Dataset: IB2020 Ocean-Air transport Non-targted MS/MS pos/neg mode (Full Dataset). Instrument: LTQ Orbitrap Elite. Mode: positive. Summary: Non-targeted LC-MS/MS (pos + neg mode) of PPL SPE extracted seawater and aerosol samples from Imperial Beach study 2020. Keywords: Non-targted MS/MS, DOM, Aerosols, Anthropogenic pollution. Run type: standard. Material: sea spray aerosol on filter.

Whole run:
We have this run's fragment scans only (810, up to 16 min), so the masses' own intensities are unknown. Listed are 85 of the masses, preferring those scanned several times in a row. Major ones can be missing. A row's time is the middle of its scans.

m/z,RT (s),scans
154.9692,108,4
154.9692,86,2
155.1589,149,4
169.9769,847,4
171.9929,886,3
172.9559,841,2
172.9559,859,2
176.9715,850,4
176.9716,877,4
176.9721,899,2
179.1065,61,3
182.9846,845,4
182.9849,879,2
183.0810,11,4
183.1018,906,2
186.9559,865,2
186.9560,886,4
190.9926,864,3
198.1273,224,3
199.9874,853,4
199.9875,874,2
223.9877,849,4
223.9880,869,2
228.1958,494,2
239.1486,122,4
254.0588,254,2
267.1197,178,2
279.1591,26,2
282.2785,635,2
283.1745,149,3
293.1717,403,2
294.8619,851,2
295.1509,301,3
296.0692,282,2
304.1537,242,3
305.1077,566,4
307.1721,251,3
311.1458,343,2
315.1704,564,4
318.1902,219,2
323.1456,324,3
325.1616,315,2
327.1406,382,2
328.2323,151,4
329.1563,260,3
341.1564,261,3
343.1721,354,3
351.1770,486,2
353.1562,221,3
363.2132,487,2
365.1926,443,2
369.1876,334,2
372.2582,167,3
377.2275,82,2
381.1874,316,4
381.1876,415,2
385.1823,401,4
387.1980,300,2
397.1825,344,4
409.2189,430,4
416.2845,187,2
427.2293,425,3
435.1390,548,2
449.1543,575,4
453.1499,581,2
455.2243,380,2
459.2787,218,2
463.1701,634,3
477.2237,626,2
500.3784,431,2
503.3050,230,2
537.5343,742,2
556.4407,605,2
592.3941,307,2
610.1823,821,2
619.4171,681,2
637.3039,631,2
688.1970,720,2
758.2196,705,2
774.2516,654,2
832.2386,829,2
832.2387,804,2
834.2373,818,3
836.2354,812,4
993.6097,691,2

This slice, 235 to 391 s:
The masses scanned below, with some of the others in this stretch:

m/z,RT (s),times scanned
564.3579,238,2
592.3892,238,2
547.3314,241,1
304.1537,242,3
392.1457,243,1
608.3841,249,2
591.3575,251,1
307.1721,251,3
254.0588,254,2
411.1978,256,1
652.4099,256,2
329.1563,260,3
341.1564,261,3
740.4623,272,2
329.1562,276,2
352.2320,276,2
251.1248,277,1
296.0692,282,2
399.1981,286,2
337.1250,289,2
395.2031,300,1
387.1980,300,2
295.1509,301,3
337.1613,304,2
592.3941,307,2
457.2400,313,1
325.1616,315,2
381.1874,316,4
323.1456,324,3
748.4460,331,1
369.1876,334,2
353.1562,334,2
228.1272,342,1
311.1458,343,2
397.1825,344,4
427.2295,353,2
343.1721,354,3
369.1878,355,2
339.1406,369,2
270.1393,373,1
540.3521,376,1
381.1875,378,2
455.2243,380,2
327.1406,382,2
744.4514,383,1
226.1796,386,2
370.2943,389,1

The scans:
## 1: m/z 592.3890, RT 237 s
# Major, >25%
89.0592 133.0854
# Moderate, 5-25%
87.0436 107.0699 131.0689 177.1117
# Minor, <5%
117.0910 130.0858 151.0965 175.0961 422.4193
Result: C26H58NO13+; most likely C26H54O13 as [M+NH4]+. No structure assigned. (p = 0.76). Class: Organooxygen compounds.
Assigned peaks:
- 177.1117 C8H17O4+
- 133.0854 C6H13O3+
- 131.0689 C6H11O3+
- 107.0699 C4H11O3+
- 89.0592 C4H9O2+
- 87.0436 C4H7O2+
Ranked candidates for C26H54O13 [M+NH4]+:
- CCOCCOCCOCCOCCOCCOCCOCCOCCOCCOCCOCCOCCO 0.43
- OCCOCCOCCOCCOCCOCCCCOCCOCCOCCOCCOCCOCCO 0.05
- other 0.52

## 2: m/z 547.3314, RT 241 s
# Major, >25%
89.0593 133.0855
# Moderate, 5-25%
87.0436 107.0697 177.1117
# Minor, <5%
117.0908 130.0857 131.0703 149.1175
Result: Likely dodecaethylene glycol, OCCOCCOCCOCCOCCOCCOCCOCCOCCOCCOCCOCCO (C24H50O13, [M+H]+). (p = 0.84).
Assigned peaks:
- 177.1117 C8H17O4+ (*CCOCCOCCOCCO)
- 133.0855 C6H13O3+ (*CCOCCOCCO)
- 131.0703 C6H11O3+
- 107.0697 C4H11O3+ (*OCCOCCO)
- 89.0593 C4H9O2+ (*CCOCCO)
- 87.0436 C4H7O2+
Ranked candidates for C24H50O13 [M+H]+:
- dodecaethylene glycol, OCCOCCOCCOCCOCCOCCOCCOCCOCCOCCOCCOCCO 0.84
- other 0.16

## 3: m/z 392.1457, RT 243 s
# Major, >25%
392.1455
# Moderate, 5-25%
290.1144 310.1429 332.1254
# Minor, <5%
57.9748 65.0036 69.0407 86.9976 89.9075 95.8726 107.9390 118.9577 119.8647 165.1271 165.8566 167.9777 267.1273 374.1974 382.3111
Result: Ion formula probably C21H23NNaO5+. A better scan would help confirm this. (p = 0.78).
Assigned peaks:
- 392.1455 precursor
- 310.1429 C19H20NO3+ (C2H3NaO2 lost)
- 290.1144 C17H17NNaO2+
- 165.1271 C11H17O+

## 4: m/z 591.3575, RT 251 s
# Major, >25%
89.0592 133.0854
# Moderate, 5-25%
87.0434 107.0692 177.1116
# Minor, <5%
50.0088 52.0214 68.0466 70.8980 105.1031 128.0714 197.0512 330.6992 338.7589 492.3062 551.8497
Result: Likely HO-PEG13-OH, OCCOCCOCCOCCOCCOCCOCCOCCOCCOCCOCCOCCOCCO (C26H54O14, [M+H]+). (p = 0.79).
Assigned peaks:
- 177.1116 C8H17O4+ (*CCOCCOCCOCCO)
- 133.0854 C6H13O3+ (*CCOCCOCCO)
- 107.0692 C4H11O3+ (*OCCOCCO)
- 89.0592 C4H9O2+ (*CCOCCO)
- 87.0434 C4H7O2+
Ranked candidates for C26H54O14 [M+H]+:
- HO-PEG13-OH, OCCOCCOCCOCCOCCOCCOCCOCCOCCOCCOCCOCCOCCO 0.79
- other 0.21

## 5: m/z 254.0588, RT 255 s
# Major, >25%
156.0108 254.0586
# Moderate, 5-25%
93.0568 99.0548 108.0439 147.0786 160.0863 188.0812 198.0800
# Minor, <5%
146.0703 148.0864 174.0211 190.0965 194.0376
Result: C10H12N3O3S+; most likely C10H11N3O3S as [M+H]+. No structure assigned. (p = 1.00).
Assigned peaks:
- 254.0586 precursor
- 188.0812 C10H10N3O+ (H2O2S lost)
- 160.0863 C9H10N3+ (CH2O3S lost)
- 156.0108 C6H6NO2S+ (C4H6N2O lost)
- 147.0786 C8H9N3+•
- 108.0439 C6H6NO+
- 99.0548 C4H7N2O+

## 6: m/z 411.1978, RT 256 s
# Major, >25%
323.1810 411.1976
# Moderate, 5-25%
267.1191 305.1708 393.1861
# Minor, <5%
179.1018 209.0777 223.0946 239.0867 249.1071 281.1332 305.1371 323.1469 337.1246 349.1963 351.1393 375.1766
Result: C19H32NaO8+; most likely C19H32O8 as [M+Na]+. No structure assigned. (p = 0.87).
Assigned peaks:
- 411.1976 precursor
- 393.1861 C19H30NaO7+ (H2O lost)
- 323.1810 C16H28NaO5+ (C3H4O3 lost)
- 323.1469 C17H23O6+
- 305.1708 C16H26NaO4+
- 267.1191 C12H20NaO5+
- 209.0777 C9H14NaO4+

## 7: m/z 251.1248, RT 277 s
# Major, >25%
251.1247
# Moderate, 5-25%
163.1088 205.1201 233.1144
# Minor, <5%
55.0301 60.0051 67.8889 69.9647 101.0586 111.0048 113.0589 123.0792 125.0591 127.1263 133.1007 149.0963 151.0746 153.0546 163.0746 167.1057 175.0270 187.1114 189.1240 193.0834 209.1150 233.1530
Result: C12H20NaO4+; most likely C12H20O4 as [M+Na]+. No structure assigned. (p = 0.97).
Assigned peaks:
- 251.1247 precursor
- 233.1144 C12H18NaO3+ (H2O lost)
- 193.0834 C9H14NaO3+ (C3H6O lost)
- 189.1240 C11H18NaO+ (CH2O3 lost)
- 167.1057 C10H15O2+ (C2H5NaO2 lost)
- 163.1088 C9H16NaO+ (C3H4O3 lost)
- 163.0746 C10H11O2+
- 153.0546 C8H9O3+
- 151.0746 C9H11O2+
- 133.1007 C10H13+
- 125.0591 C7H9O2+
- 123.0792 C8H11O+
- 113.0589 C6H9O2+
- 111.0048 C3H4NaO3+

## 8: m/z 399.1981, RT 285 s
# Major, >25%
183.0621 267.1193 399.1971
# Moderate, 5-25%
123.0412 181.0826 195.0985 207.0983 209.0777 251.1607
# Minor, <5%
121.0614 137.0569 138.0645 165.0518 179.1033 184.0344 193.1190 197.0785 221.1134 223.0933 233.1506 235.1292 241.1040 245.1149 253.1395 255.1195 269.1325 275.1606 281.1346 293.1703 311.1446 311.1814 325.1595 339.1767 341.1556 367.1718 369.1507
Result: C18H32NaO8+; most likely C18H32O8 as [M+Na]+. No structure assigned. (p = 0.98).
Assigned peaks:
- 399.1971 precursor
- 369.1507 C16H26NaO8+ (C2H6 lost)
- 311.1814 C15H28NaO5+ (C3H4O3 lost)
- 281.1346 C13H22NaO5+
- 267.1193 C12H20NaO5+
- 255.1195 C11H20NaO5+
- 251.1607 C13H24NaO3+
- 233.1506 C13H22NaO2+
- 209.0777 C9H14NaO4+
- 207.0983 C10H16NaO3+
- 195.0985 C9H16NaO3+
- 183.0621 C7H12NaO4+
- 181.0826 C8H14NaO3+
- 179.1033 C9H16NaO2+
- 137.0569 C6H10NaO2+
- 123.0412 C5H8NaO2+
- 121.0614 C6H10NaO+

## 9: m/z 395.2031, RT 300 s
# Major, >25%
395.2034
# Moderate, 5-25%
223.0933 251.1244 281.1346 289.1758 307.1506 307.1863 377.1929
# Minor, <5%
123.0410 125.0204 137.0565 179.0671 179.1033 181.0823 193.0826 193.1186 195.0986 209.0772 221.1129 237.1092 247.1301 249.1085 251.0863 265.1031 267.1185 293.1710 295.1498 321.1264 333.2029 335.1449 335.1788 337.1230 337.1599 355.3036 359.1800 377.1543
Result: C19H32NaO7+; most likely C19H32O7 as [M+Na]+. No structure assigned. (p = 0.92).
Assigned peaks:
- 395.2034 precursor
- 377.1929 C19H30NaO6+ (H2O lost)
- 337.1599 C16H26NaO6+ (C3H6O lost)
- 335.1449 C16H24NaO6+ (C3H8O lost)
- 333.2029 C18H30NaO4+ (CH2O3 lost)
- 307.1863 C16H28NaO4+ (C3H4O3 lost)
- 307.1506 C15H24NaO5+ (C4H8O2 lost)
- 295.1498 C14H24NaO5+
- 293.1710 C15H26NaO4+
- 289.1758 C16H26NaO3+
- 281.1346 C13H22NaO5+
- 267.1185 C12H20NaO5+
- 265.1031 C12H18NaO5+
- 251.1244 C12H20NaO4+
- 249.1085 C12H18NaO4+
- 247.1301 C13H20NaO3+
- 237.1092 C11H18NaO4+
- 223.0933 C10H16NaO4+
- 209.0772 C9H14NaO4+
- 193.1186 C10H18NaO2+
- 193.0826 C9H14NaO3+
- 181.0823 C8H14NaO3+
- 179.1033 C9H16NaO2+
- 179.0671 C8H12NaO3+
- 137.0565 C6H10NaO2+
- 125.0204 C4H6NaO3+
- 123.0410 C5H8NaO2+

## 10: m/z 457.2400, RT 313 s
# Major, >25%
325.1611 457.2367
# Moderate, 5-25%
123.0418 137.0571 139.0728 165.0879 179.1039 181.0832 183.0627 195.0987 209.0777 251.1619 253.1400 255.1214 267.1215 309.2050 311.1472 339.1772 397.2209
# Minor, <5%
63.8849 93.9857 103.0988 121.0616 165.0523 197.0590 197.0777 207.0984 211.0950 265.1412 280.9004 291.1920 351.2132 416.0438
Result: C21H38NaO9+; most likely C21H38O9 as [M+Na]+. No structure assigned. (p = 0.91).
Assigned peaks:
- 457.2367 precursor
- 397.2209 C21H33O7+
- 351.2132 C18H32NaO5+
- 339.1772 C16H28NaO6+
- 325.1611 C15H26NaO6+
- 309.2050 C18H29O4+
- 291.1920 C16H28NaO3+
- 255.1214 C13H19O5+
- 253.1400 C12H22NaO4+
- 211.0950 C11H15O4+
- 209.0777 C9H14NaO4+
- 207.0984 C10H16NaO3+
- 197.0777 C8H14NaO4+
- 197.0590 C13H9O2+
- 195.0987 C9H16NaO3+
- 183.0627 C7H12NaO4+
- 181.0832 C8H14NaO3+
- 179.1039 C9H16NaO2+
- 165.0879 C8H14NaO2+
- 165.0523 C7H10NaO3+
- 139.0728 C6H12NaO2+
- 137.0571 C6H10NaO2+
- 123.0418 C5H8NaO2+
- 121.0616 C6H10NaO+

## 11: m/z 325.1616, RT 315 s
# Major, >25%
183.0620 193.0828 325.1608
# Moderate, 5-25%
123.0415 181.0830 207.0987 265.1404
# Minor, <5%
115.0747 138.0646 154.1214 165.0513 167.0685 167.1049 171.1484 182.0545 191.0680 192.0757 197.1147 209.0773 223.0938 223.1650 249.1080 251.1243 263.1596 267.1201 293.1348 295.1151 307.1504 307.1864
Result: C15H26NaO6+; most likely C15H26O6 as [M+Na]+. No structure assigned. (p = 0.91).
Assigned peaks:
- 325.1608 precursor
- 307.1504 C15H24NaO5+ (H2O lost)
- 293.1348 C14H22NaO5+ (CH4O lost)
- 267.1201 C12H20NaO5+ (C3H6O lost)
- 265.1404 C13H22NaO4+ (C2H4O2 lost)
- 251.1243 C12H20NaO4+ (C3H6O2 lost)
- 223.1650 C12H24NaO2+
- 209.0773 C9H14NaO4+
- 207.0987 C10H16NaO3+
- 193.0828 C9H14NaO3+
- 183.0620 C7H12NaO4+
- 181.0830 C8H14NaO3+
- 123.0415 C5H8NaO2+

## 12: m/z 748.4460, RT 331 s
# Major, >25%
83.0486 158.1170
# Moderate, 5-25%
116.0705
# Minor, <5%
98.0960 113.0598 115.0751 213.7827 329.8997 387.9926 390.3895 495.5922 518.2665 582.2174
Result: Ion formula C37H66NO14+; adduct and structure open. (p = 0.95).
Assigned peaks:
- 158.1170 C8H16NO2+
- 116.0705 C5H10NO2+
- 83.0486 C5H7O+

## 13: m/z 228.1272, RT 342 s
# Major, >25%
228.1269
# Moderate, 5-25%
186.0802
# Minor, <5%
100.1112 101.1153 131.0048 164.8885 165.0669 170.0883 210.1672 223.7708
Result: Likely Ametryn, CCNc1nc(NC(C)C)nc(SC)n1 (C9H17N5S, [M+H]+). (p = 0.87).
Assigned peaks:
- 228.1269 precursor
- 186.0802 C6H12N5S+ (C3H6 lost)
- 100.1112 C6H14N+
Ranked candidates for C9H17N5S [M+H]+:
- Ametryn, CCNc1nc(NC(C)C)nc(SC)n1 0.87
- other 0.13

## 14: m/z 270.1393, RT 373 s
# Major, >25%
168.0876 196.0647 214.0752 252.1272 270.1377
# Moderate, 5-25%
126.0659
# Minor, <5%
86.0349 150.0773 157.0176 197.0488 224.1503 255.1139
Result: Fragments with one fitting formula: 168.0876 C6H10N5O+, 126.0659 C5H8N3O+. Formula: undetermined. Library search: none.

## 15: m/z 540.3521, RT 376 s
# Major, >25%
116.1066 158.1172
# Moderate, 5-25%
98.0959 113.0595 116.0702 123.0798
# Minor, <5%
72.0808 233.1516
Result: Ion formula C29H50NO8+; adduct and structure open. (p = 1.00). Class: Organooxygen compounds.
Assigned peaks:
- 158.1172 C8H16NO2+
- 123.0798 C8H11O+
- 116.1066 C6H14NO+
- 116.0702 C5H10NO2+
- 113.0595 C6H9O2+
- 98.0959 C6H12N+

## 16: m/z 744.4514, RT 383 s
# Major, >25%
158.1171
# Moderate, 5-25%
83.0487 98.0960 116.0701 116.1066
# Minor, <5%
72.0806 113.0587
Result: Ion formula C38H66NO13+; adduct and structure open. (p = 1.00). Class: Organooxygen compounds.
Assigned peaks:
- 158.1171 C8H16NO2+
- 116.1066 C6H14NO+
- 116.0701 C5H10NO2+
- 98.0960 C6H12N+
- 83.0487 C5H7O+

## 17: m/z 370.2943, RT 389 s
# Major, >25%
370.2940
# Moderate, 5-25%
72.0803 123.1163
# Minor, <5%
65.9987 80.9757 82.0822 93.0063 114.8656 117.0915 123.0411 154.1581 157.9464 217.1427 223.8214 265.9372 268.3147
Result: Ion formula C21H40NO4+; adduct and structure open. (p = 0.99).
Assigned peaks:
- 370.2940 precursor
- 217.1427 C11H21O4+
- 154.1581 C10H20N+
- 123.1163 C9H15+
- 117.0915 C6H13O2+
- 72.0803 C4H10N+

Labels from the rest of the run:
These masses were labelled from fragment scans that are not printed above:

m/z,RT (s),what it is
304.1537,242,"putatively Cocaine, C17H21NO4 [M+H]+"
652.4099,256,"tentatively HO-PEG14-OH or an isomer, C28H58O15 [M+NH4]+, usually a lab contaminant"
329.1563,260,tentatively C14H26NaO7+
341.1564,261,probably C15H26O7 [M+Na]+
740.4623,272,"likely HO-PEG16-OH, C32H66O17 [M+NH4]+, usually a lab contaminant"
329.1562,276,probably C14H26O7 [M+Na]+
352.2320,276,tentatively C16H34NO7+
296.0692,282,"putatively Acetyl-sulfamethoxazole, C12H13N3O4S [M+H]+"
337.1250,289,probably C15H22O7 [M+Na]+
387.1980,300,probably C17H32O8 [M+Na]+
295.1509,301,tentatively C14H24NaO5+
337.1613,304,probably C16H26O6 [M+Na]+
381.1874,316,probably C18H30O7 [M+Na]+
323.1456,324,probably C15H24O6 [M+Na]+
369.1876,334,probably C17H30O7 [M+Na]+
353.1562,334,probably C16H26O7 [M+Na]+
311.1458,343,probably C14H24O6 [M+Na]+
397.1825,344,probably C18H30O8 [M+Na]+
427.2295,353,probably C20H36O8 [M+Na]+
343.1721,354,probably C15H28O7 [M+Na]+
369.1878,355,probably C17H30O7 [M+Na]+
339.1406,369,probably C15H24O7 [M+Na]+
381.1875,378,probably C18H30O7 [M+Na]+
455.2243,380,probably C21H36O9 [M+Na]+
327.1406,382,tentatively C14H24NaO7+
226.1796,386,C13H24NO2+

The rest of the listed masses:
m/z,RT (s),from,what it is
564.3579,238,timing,"probably [M+NH4]+ of the molecule that gives 547.3314 (likely dodecaethylene glycol), usually a lab contaminant"
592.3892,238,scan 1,"probably C26H54O13 [M+NH4]+, in a PEG-type series, so probably a contaminant"
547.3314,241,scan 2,"likely dodecaethylene glycol, C24H50O13 [M+H]+, usually a lab contaminant"
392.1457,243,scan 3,tentatively C21H23NNaO5+
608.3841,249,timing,"probably [M+NH4]+ of the molecule that gives 591.3575 (likely HO-PEG13-OH), usually a lab contaminant"
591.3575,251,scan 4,"likely HO-PEG13-OH, C26H54O14 [M+H]+, usually a lab contaminant"
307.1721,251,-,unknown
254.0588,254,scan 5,probably C10H11N3O3S [M+H]+
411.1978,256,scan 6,probably C19H32O8 [M+Na]+
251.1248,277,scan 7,probably C12H20O4 [M+Na]+
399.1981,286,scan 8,probably C18H32O8 [M+Na]+
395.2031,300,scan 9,probably C19H32O7 [M+Na]+
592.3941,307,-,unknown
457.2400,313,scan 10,probably C21H38O9 [M+Na]+
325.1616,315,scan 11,probably C15H26O6 [M+Na]+
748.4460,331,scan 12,C37H66NO14+
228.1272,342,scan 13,"likely Ametryn, C9H17N5S [M+H]+"
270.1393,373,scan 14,unknown
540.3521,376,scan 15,C29H50NO8+
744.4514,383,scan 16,C38H66NO13+
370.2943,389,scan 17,C21H40NO4+

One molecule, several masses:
- At 241 s, 2 masses probably come from one molecule, likely dodecaethylene glycol (C24H50O13), usually a lab contaminant: 547.3314 [M+H]+ and 564.3579 [M+NH4]+.
- At 251 s, 2 masses probably come from one molecule, likely HO-PEG13-OH (C26H54O14), usually a lab contaminant: 591.3575 [M+H]+ and 608.3841 [M+NH4]+.